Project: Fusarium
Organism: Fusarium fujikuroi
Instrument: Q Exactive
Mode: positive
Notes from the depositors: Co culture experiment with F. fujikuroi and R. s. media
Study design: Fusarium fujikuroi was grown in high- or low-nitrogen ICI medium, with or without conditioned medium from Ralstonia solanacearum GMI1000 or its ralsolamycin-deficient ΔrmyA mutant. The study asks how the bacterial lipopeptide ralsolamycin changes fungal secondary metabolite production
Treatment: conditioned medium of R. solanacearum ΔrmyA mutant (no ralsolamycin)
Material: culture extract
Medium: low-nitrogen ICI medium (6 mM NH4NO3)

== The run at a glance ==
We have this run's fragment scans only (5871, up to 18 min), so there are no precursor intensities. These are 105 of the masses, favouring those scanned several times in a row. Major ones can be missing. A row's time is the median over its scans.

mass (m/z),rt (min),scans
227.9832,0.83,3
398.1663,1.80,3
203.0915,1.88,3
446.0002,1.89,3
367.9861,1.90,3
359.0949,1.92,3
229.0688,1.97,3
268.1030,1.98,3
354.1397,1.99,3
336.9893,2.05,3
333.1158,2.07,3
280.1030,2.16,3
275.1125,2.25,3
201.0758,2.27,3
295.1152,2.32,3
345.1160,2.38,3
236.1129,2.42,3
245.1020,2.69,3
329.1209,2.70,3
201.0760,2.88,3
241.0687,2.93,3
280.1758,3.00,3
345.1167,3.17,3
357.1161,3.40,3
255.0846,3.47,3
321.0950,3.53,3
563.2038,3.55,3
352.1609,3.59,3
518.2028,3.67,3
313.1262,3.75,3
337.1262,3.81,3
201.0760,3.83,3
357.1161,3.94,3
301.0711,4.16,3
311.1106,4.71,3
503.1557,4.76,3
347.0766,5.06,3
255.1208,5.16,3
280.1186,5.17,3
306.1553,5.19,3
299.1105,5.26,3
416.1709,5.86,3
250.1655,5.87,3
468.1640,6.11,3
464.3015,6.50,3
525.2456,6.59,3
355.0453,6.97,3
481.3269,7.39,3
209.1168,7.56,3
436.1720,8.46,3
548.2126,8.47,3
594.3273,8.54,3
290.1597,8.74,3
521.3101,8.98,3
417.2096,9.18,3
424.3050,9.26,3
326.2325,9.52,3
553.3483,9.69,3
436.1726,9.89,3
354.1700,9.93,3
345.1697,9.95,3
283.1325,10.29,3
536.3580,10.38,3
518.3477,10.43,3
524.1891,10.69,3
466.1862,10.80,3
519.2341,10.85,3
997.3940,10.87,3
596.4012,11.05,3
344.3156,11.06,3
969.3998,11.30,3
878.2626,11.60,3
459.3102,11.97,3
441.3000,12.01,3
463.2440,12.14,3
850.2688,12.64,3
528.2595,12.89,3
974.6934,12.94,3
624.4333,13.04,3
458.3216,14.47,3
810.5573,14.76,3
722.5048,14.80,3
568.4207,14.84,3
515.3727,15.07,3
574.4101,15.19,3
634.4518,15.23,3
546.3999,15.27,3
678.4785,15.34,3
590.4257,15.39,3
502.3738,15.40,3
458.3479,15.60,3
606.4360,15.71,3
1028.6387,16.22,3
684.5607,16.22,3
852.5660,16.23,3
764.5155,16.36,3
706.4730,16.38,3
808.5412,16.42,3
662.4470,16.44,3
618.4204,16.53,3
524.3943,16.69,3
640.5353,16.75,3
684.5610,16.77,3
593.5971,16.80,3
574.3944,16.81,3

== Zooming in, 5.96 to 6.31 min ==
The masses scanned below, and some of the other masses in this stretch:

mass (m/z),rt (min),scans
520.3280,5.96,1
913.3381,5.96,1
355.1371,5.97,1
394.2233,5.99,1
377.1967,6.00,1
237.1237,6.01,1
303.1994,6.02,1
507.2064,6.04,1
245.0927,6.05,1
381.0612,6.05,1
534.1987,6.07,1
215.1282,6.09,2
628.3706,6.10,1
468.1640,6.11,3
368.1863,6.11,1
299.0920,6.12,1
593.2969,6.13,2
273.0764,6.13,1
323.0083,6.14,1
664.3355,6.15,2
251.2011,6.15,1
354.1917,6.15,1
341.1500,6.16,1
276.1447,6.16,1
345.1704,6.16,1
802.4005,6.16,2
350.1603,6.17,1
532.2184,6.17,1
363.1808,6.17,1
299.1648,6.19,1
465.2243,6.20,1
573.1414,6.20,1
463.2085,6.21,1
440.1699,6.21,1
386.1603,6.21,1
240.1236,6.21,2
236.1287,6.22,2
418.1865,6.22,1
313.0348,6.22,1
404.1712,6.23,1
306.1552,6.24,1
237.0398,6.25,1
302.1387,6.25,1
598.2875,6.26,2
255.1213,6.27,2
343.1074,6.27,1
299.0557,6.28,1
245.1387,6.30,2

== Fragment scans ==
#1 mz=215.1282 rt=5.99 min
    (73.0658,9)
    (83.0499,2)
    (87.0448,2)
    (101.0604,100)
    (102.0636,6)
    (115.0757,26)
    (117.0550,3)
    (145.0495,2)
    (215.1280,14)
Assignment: Ion formula probably C11H19O4+.
Peaks: m/z 73.0658 C4H9O+ (C7H10O3 lost); m/z 101.0604 C5H9O2+ (C6H10O2 lost); m/z 115.0757 C6H11O2+ (C5H8O2 lost); m/z 215.1280 precursor

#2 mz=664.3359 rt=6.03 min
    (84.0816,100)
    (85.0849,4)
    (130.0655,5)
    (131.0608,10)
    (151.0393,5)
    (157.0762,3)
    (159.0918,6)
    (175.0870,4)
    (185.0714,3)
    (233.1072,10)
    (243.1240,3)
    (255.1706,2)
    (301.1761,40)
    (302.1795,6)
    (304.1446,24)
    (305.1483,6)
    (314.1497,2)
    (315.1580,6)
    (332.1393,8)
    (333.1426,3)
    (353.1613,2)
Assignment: By mass alone: 159.0918 C10H11N2+, 131.0608 C8H7N2+, 130.0655 C9H8N+, 84.0816 C5H10N+. Possible markers: 84.0816 (lysine or pipecolate immonium).

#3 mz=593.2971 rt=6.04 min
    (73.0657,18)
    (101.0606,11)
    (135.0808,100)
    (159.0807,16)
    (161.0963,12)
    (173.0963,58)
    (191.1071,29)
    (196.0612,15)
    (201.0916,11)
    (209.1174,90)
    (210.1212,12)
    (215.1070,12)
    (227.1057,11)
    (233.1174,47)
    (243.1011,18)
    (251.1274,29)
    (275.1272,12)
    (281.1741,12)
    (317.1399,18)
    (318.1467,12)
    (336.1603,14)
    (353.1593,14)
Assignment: By mass alone: 135.0808 C9H11O+, 101.0606 C5H9O2+, 73.0657 C4H9O+.

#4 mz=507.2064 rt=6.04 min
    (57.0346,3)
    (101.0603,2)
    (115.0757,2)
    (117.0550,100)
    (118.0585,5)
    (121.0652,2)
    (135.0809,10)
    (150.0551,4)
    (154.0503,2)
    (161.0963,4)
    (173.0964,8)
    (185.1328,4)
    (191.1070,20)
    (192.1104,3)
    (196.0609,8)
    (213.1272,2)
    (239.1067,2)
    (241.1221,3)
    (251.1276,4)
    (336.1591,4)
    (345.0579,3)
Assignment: By mass alone: 135.0809 C9H11O+, 117.0550 C5H9O3+.

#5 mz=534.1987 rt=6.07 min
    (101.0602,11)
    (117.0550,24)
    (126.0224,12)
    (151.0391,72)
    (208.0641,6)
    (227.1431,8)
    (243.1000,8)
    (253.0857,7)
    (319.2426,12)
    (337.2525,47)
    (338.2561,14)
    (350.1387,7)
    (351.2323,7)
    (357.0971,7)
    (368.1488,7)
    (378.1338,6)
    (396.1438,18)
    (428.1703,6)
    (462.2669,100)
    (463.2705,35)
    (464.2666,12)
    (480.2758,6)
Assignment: By mass alone: 117.0550 C5H9O3+, 101.0602 C5H9O2+.

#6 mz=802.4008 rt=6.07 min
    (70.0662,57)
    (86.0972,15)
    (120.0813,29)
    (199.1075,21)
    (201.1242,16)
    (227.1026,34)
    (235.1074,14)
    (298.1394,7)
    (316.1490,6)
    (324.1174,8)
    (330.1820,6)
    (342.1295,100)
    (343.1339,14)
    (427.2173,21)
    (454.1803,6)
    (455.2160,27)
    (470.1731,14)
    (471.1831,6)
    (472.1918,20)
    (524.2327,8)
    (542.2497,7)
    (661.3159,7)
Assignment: By mass alone: 120.0813 C8H10N+, 86.0972 C5H12N+. Possible markers: 120.0813 (phenylalanine immonium).

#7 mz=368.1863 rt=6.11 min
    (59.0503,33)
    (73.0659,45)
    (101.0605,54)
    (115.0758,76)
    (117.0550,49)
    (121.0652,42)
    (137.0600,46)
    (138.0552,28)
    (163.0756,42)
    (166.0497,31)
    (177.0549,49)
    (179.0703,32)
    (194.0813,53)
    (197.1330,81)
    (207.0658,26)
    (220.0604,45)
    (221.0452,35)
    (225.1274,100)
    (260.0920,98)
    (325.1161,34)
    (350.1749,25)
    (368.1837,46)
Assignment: Ion formula probably C22H26NO4+.
Peaks: m/z 59.0503 C3H7O+; m/z 73.0659 C4H9O+; m/z 101.0605 C5H9O2+; m/z 115.0758 C6H11O2+; m/z 117.0550 C5H9O3+; m/z 121.0652 C8H9O+; m/z 137.0600 C8H9O2+; m/z 138.0552 C7H8NO2+; m/z 163.0756 C10H11O2+; m/z 166.0497 C8H8NO3+; m/z 177.0549 C10H9O3+ (C12H17NO lost); m/z 179.0703 C10H11O3+ (C12H15NO lost); m/z 194.0813 C10H12NO3+ (C12H14O lost); m/z 197.1330 C15H17+ (C7H9NO4 lost); m/z 207.0658 C11H11O4+ (C11H15N lost); m/z 220.0604 C11H10NO4+ (C11H16 lost); m/z 225.1274 C16H17O+ (C6H9NO3 lost); m/z 260.0920 C14H14NO4+ (C8H12 lost); m/z 350.1749 C22H24NO3+ (H2O lost); m/z 368.1837 precursor

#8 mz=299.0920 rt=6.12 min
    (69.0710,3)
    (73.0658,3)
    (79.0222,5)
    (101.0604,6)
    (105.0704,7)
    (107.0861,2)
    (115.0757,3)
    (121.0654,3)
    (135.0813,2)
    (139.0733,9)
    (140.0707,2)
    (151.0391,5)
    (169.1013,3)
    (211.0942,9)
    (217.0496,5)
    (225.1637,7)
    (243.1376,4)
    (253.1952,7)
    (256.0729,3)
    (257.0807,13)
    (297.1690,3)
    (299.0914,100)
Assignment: By mass alone: 169.1013 C13H13+, 135.0813 C9H11O+, 121.0654 C8H9O+, 115.0757 C6H11O2+, 105.0704 C8H9+, 101.0604 C5H9O2+, 73.0658 C4H9O+.

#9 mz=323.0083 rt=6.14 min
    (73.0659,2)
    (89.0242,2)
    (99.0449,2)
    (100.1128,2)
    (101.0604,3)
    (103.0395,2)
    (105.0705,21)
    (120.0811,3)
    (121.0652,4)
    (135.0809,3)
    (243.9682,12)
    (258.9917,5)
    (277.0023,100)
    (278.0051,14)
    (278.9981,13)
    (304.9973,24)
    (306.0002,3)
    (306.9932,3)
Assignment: Candidate ion formulas, none certain: C7H13N2NaO7PS+ 0.22. By mass alone: 105.0705 C8H9+.

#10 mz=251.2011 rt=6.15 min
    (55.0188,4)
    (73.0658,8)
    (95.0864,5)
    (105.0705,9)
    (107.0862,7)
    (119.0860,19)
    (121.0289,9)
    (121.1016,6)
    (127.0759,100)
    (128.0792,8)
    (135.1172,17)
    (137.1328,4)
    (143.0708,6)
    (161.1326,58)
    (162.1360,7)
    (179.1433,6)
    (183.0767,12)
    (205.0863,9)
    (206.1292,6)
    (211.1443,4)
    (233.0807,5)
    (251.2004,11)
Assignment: Ion C16H27O2+, likely [M+H]+ of C16H26O2; structure open.
Peaks: m/z 55.0188 C3H3O+ (C13H24O lost); m/z 73.0658 C4H9O+ (C12H18O lost); m/z 95.0864 C7H11+ (C9H16O2 lost); m/z 105.0705 C8H9+ (C8H18O2 lost); m/z 107.0862 C8H11+ (C8H16O2 lost); m/z 119.0860 C9H11+ (C7H16O2 lost); m/z 121.1016 C9H13+ (C7H14O2 lost); m/z 127.0759 C7H11O2+ (C9H16 lost); m/z 135.1172 C10H15+ (C6H12O2 lost); m/z 137.1328 C10H17+ (C6H10O2 lost); m/z 161.1326 C12H17+ (C4H10O2 lost); m/z 179.1433 C12H19O+ (C4H8O lost); m/z 251.2004 precursor
Structure candidates for C16H26O2 [M+H]+, most likely first: COC(=O)C1C(C)=CCC2C(C)(C)CCCC12C 20%; Methyl isodrimeninol, COC1OCC2=CCC3C(C)(C)CCCC3(C)C21 14%; CC1(C)CCCC2(C)C3COCOCC3=CCC12 11%; not listed 55%

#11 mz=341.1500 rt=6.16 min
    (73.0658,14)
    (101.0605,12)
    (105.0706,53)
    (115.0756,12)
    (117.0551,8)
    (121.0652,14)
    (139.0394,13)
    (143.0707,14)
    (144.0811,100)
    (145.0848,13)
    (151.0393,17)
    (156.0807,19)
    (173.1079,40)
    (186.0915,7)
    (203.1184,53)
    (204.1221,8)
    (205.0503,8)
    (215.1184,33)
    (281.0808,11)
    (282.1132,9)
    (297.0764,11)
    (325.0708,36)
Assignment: Ion C19H21N2O4+, likely [M+H]+ of C19H20N2O4; structure open. This scan alone may not settle the call.
Peaks: m/z 73.0658 C4H9O+; m/z 101.0605 C5H9O2+; m/z 105.0706 C8H9+; m/z 115.0756 C6H11O2+; m/z 117.0551 C5H9O3+; m/z 121.0652 C8H9O+; m/z 139.0394 C7H7O3+; m/z 143.0707 C7H11O3+ (C12H10N2O lost); m/z 144.0811 C10H10N+ (C9H11NO4 lost); m/z 151.0393 C8H7O3+ (C11H14N2O lost); m/z 156.0807 C11H10N+ (C8H11NO4 lost); m/z 173.1079 C11H13N2+ (C8H8O4 lost); m/z 186.0915 C12H12NO+ (C7H9NO3 lost); m/z 203.1184 C12H15N2O+ (C7H6O3 lost); m/z 205.0503 C11H9O4+ (C8H12N2 lost); m/z 215.1184 C13H15N2O+ (C6H6O3 lost); m/z 281.0808 C17H13O4+ (C2H8N2 lost); m/z 282.1132 C17H16NO3+ (C2H5NO lost)

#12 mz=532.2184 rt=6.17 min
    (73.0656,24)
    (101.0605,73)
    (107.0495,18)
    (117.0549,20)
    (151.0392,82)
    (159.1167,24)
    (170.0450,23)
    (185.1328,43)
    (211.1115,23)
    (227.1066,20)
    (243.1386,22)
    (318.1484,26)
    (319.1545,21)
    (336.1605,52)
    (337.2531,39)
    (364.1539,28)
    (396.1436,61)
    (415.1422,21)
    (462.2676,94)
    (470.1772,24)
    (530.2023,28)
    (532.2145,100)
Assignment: By mass alone: 159.1167 C12H15+, 117.0549 C5H9O3+, 107.0495 C7H7O+, 101.0605 C5H9O2+, 73.0656 C4H9O+.

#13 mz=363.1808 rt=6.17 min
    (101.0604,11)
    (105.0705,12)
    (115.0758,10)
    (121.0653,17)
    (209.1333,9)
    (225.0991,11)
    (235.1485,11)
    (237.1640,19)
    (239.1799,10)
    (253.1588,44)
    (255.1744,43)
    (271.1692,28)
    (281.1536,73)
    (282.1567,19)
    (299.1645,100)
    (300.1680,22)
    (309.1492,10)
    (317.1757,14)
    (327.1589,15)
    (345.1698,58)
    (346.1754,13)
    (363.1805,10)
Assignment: Ion C20H27O6+, likely [M+H]+ of C20H26O6; structure open. Class: Prenol lipids.
Peaks: m/z 101.0604 C5H9O2+; m/z 105.0705 C8H9+; m/z 115.0758 C6H11O2+; m/z 121.0653 C8H9O+; m/z 209.1333 C16H17+ (C4H10O6 lost); m/z 235.1485 C18H19+; m/z 237.1640 C18H21+ (C2H6O6 lost); m/z 239.1799 C18H23+ (C2H4O6 lost); m/z 253.1588 C18H21O+ (C2H6O5 lost); m/z 255.1744 C18H23O+ (C2H4O5 lost); m/z 271.1692 C18H23O2+ (C2H4O4 lost); m/z 281.1536 C19H21O2+; m/z 299.1645 C19H23O3+ (CH2O2 + H2O lost); m/z 309.1492 C20H21O3+ (3 H2O lost); m/z 317.1757 C19H25O4+ (CH2O2 lost); m/z 327.1589 C20H23O4+ (2 H2O lost); m/z 345.1698 C20H25O5+ (H2O lost); m/z 363.1805 precursor

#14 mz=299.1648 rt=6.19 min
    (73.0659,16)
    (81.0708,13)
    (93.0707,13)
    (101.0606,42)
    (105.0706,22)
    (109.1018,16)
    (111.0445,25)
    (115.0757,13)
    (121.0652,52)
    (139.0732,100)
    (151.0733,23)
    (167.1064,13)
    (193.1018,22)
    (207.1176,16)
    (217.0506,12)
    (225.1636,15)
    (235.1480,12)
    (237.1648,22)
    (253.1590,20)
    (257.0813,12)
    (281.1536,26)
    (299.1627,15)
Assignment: Ion formula probably C19H23O3+.
Peaks: m/z 73.0659 C4H9O+; m/z 81.0708 C6H9+; m/z 93.0707 C7H9+; m/z 101.0606 C5H9O2+ (C14H14O lost); m/z 105.0706 C8H9+ (C11H14O3 lost); m/z 109.1018 C8H13+ (C11H10O3 lost); m/z 111.0445 C6H7O2+ (C13H16O lost); m/z 115.0757 C6H11O2+ (C13H12O lost); m/z 121.0652 C8H9O+ (C11H14O2 lost); m/z 167.1064 C10H15O2+ (C9H8O lost); m/z 193.1018 C15H13+ (C4H10O3 lost); m/z 207.1176 C16H15+ (C3H8O3 lost); m/z 225.1636 C17H21+ (C2H2O3 lost); m/z 235.1480 C18H19+ (CH2O2 + H2O lost); m/z 237.1648 C18H21+ (CH2O3 lost); m/z 253.1590 C18H21O+ (CH2O2 lost); m/z 281.1536 C19H21O2+ (H2O lost); m/z 299.1627 precursor

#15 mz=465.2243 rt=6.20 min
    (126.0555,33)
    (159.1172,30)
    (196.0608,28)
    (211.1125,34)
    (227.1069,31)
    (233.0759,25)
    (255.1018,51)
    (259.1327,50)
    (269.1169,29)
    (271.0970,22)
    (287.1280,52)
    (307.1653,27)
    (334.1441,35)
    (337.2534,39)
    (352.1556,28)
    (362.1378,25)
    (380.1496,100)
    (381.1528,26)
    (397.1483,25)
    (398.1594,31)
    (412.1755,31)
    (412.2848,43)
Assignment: By mass alone: 159.1172 C12H15+, 126.0555 C6H8NO2+.

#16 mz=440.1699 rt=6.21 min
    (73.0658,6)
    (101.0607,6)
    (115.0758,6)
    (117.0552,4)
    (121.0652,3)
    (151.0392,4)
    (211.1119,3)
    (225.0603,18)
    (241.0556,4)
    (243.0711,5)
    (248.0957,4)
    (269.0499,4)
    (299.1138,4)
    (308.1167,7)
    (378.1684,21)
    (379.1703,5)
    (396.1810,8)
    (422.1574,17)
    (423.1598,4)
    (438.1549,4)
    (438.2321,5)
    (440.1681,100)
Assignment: Precursor loses CO2 to 396.1810. By mass alone: 121.0652 C8H9O+, 117.0552 C5H9O3+, 115.0758 C6H11O2+, 101.0607 C5H9O2+.

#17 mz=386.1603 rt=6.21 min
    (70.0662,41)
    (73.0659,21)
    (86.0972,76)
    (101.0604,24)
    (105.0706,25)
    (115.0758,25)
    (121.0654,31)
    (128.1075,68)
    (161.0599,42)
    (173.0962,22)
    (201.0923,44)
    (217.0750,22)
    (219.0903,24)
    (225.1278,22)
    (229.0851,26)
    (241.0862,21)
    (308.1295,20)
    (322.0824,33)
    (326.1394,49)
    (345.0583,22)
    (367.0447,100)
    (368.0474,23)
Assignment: Precursor loses C2H4O2 to 326.1394. By mass alone: 128.1075 C7H14NO+, 121.0654 C8H9O+, 115.0758 C6H11O2+, 105.0706 C8H9+, 101.0604 C5H9O2+, 86.0972 C5H12N+. Possible markers: 86.0972 (leucine or isoleucine immonium).

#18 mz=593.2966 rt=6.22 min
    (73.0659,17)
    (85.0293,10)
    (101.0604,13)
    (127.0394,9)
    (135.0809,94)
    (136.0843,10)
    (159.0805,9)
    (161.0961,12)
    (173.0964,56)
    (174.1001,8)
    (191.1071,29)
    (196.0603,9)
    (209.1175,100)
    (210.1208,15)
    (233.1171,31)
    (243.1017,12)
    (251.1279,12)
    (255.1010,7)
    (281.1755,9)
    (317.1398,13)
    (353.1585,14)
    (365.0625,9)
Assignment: By mass alone: 135.0809 C9H11O+, 127.0394 C6H7O3+, 101.0604 C5H9O2+, 85.0293 C4H5O2+.

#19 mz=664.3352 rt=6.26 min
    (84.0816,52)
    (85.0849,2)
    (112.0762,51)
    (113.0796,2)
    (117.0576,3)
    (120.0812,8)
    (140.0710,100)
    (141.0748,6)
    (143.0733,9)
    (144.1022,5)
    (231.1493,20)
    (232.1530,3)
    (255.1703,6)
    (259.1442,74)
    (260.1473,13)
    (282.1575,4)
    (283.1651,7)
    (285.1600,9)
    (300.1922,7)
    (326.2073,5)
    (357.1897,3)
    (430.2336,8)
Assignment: By mass alone: 140.0710 C7H10NO2+, 120.0812 C8H10N+, 112.0762 C6H10NO+, 84.0816 C5H10N+. Possible markers: 84.0816 (lysine or pipecolate immonium).

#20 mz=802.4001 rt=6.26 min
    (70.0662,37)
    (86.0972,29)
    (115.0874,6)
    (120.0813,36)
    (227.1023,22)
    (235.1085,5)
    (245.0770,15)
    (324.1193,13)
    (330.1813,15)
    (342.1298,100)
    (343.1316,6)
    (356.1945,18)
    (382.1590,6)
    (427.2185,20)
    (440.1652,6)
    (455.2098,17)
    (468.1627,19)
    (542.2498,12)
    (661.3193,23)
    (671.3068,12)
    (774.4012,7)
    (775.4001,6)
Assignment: By mass alone: 120.0813 C8H10N+, 115.0874 C5H11N2O+, 86.0972 C5H12N+. Possible markers: 120.0813 (phenylalanine immonium), 86.0972 (leucine or isoleucine immonium).

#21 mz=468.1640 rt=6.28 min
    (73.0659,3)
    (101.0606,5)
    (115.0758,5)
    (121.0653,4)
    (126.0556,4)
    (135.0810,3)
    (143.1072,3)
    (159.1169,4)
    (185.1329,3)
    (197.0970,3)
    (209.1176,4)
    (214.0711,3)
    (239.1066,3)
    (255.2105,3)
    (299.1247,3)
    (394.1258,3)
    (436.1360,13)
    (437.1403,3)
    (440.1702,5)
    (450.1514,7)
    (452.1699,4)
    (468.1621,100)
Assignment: Precursor loses CO to 440.1702. By mass alone: 159.1169 C12H15+, 143.1072 C8H15O2+, 135.0810 C9H11O+, 126.0556 C6H8NO2+, 121.0653 C8H9O+, 115.0758 C6H11O2+, 101.0606 C5H9O2+.

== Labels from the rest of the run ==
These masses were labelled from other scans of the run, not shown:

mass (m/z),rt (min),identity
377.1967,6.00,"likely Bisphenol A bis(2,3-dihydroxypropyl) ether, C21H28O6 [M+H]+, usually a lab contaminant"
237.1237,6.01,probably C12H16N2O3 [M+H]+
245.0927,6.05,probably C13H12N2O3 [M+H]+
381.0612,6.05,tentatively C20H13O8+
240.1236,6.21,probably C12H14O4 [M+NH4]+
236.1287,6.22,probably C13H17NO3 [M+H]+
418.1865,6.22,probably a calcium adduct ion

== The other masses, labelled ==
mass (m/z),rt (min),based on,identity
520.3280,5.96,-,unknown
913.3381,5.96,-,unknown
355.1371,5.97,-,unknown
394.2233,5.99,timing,"probably [M+NH4]+ of the molecule that gives 377.1967 (likely Bisphenol A bis(2,3-dihydroxypropyl) ether), usually a lab contaminant"
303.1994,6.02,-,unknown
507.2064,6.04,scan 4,unknown
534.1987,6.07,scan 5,unknown
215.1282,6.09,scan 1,tentatively C11H19O4+
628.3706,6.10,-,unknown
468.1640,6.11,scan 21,unknown
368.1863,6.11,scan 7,tentatively C22H26NO4+
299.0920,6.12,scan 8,unknown
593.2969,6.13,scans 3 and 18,unknown
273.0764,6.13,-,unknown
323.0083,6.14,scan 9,unknown
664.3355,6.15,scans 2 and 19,unknown
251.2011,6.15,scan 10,probably C16H26O2 [M+H]+
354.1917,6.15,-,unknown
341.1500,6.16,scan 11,probably C19H20N2O4 [M+H]+
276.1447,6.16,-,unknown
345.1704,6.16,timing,probably [M+H-H2O]+ of the molecule that gives 363.1808 (C20H26O6)
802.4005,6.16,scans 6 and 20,unknown
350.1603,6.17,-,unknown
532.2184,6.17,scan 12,unknown
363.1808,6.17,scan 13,probably C20H26O6 [M+H]+
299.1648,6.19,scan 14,tentatively C19H23O3+
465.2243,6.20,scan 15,unknown
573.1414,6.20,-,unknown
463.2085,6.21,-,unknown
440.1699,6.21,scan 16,unknown
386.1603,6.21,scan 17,unknown
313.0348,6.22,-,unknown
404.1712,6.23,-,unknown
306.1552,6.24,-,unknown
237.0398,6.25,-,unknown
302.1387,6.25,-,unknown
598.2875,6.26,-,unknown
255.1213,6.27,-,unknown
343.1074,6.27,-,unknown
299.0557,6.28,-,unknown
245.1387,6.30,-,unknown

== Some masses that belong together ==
- At 6.00 min, 2 masses probably come from one molecule, likely Bisphenol A bis(2,3-dihydroxypropyl) ether (C21H28O6), usually a lab contaminant: 377.1967 [M+H]+ and 394.2233 [M+NH4]+.
- At 6.17 min, 2 masses probably come from one molecule, C20H26O6: 363.1808 [M+H]+ and 345.1704 [M+H-H2O]+.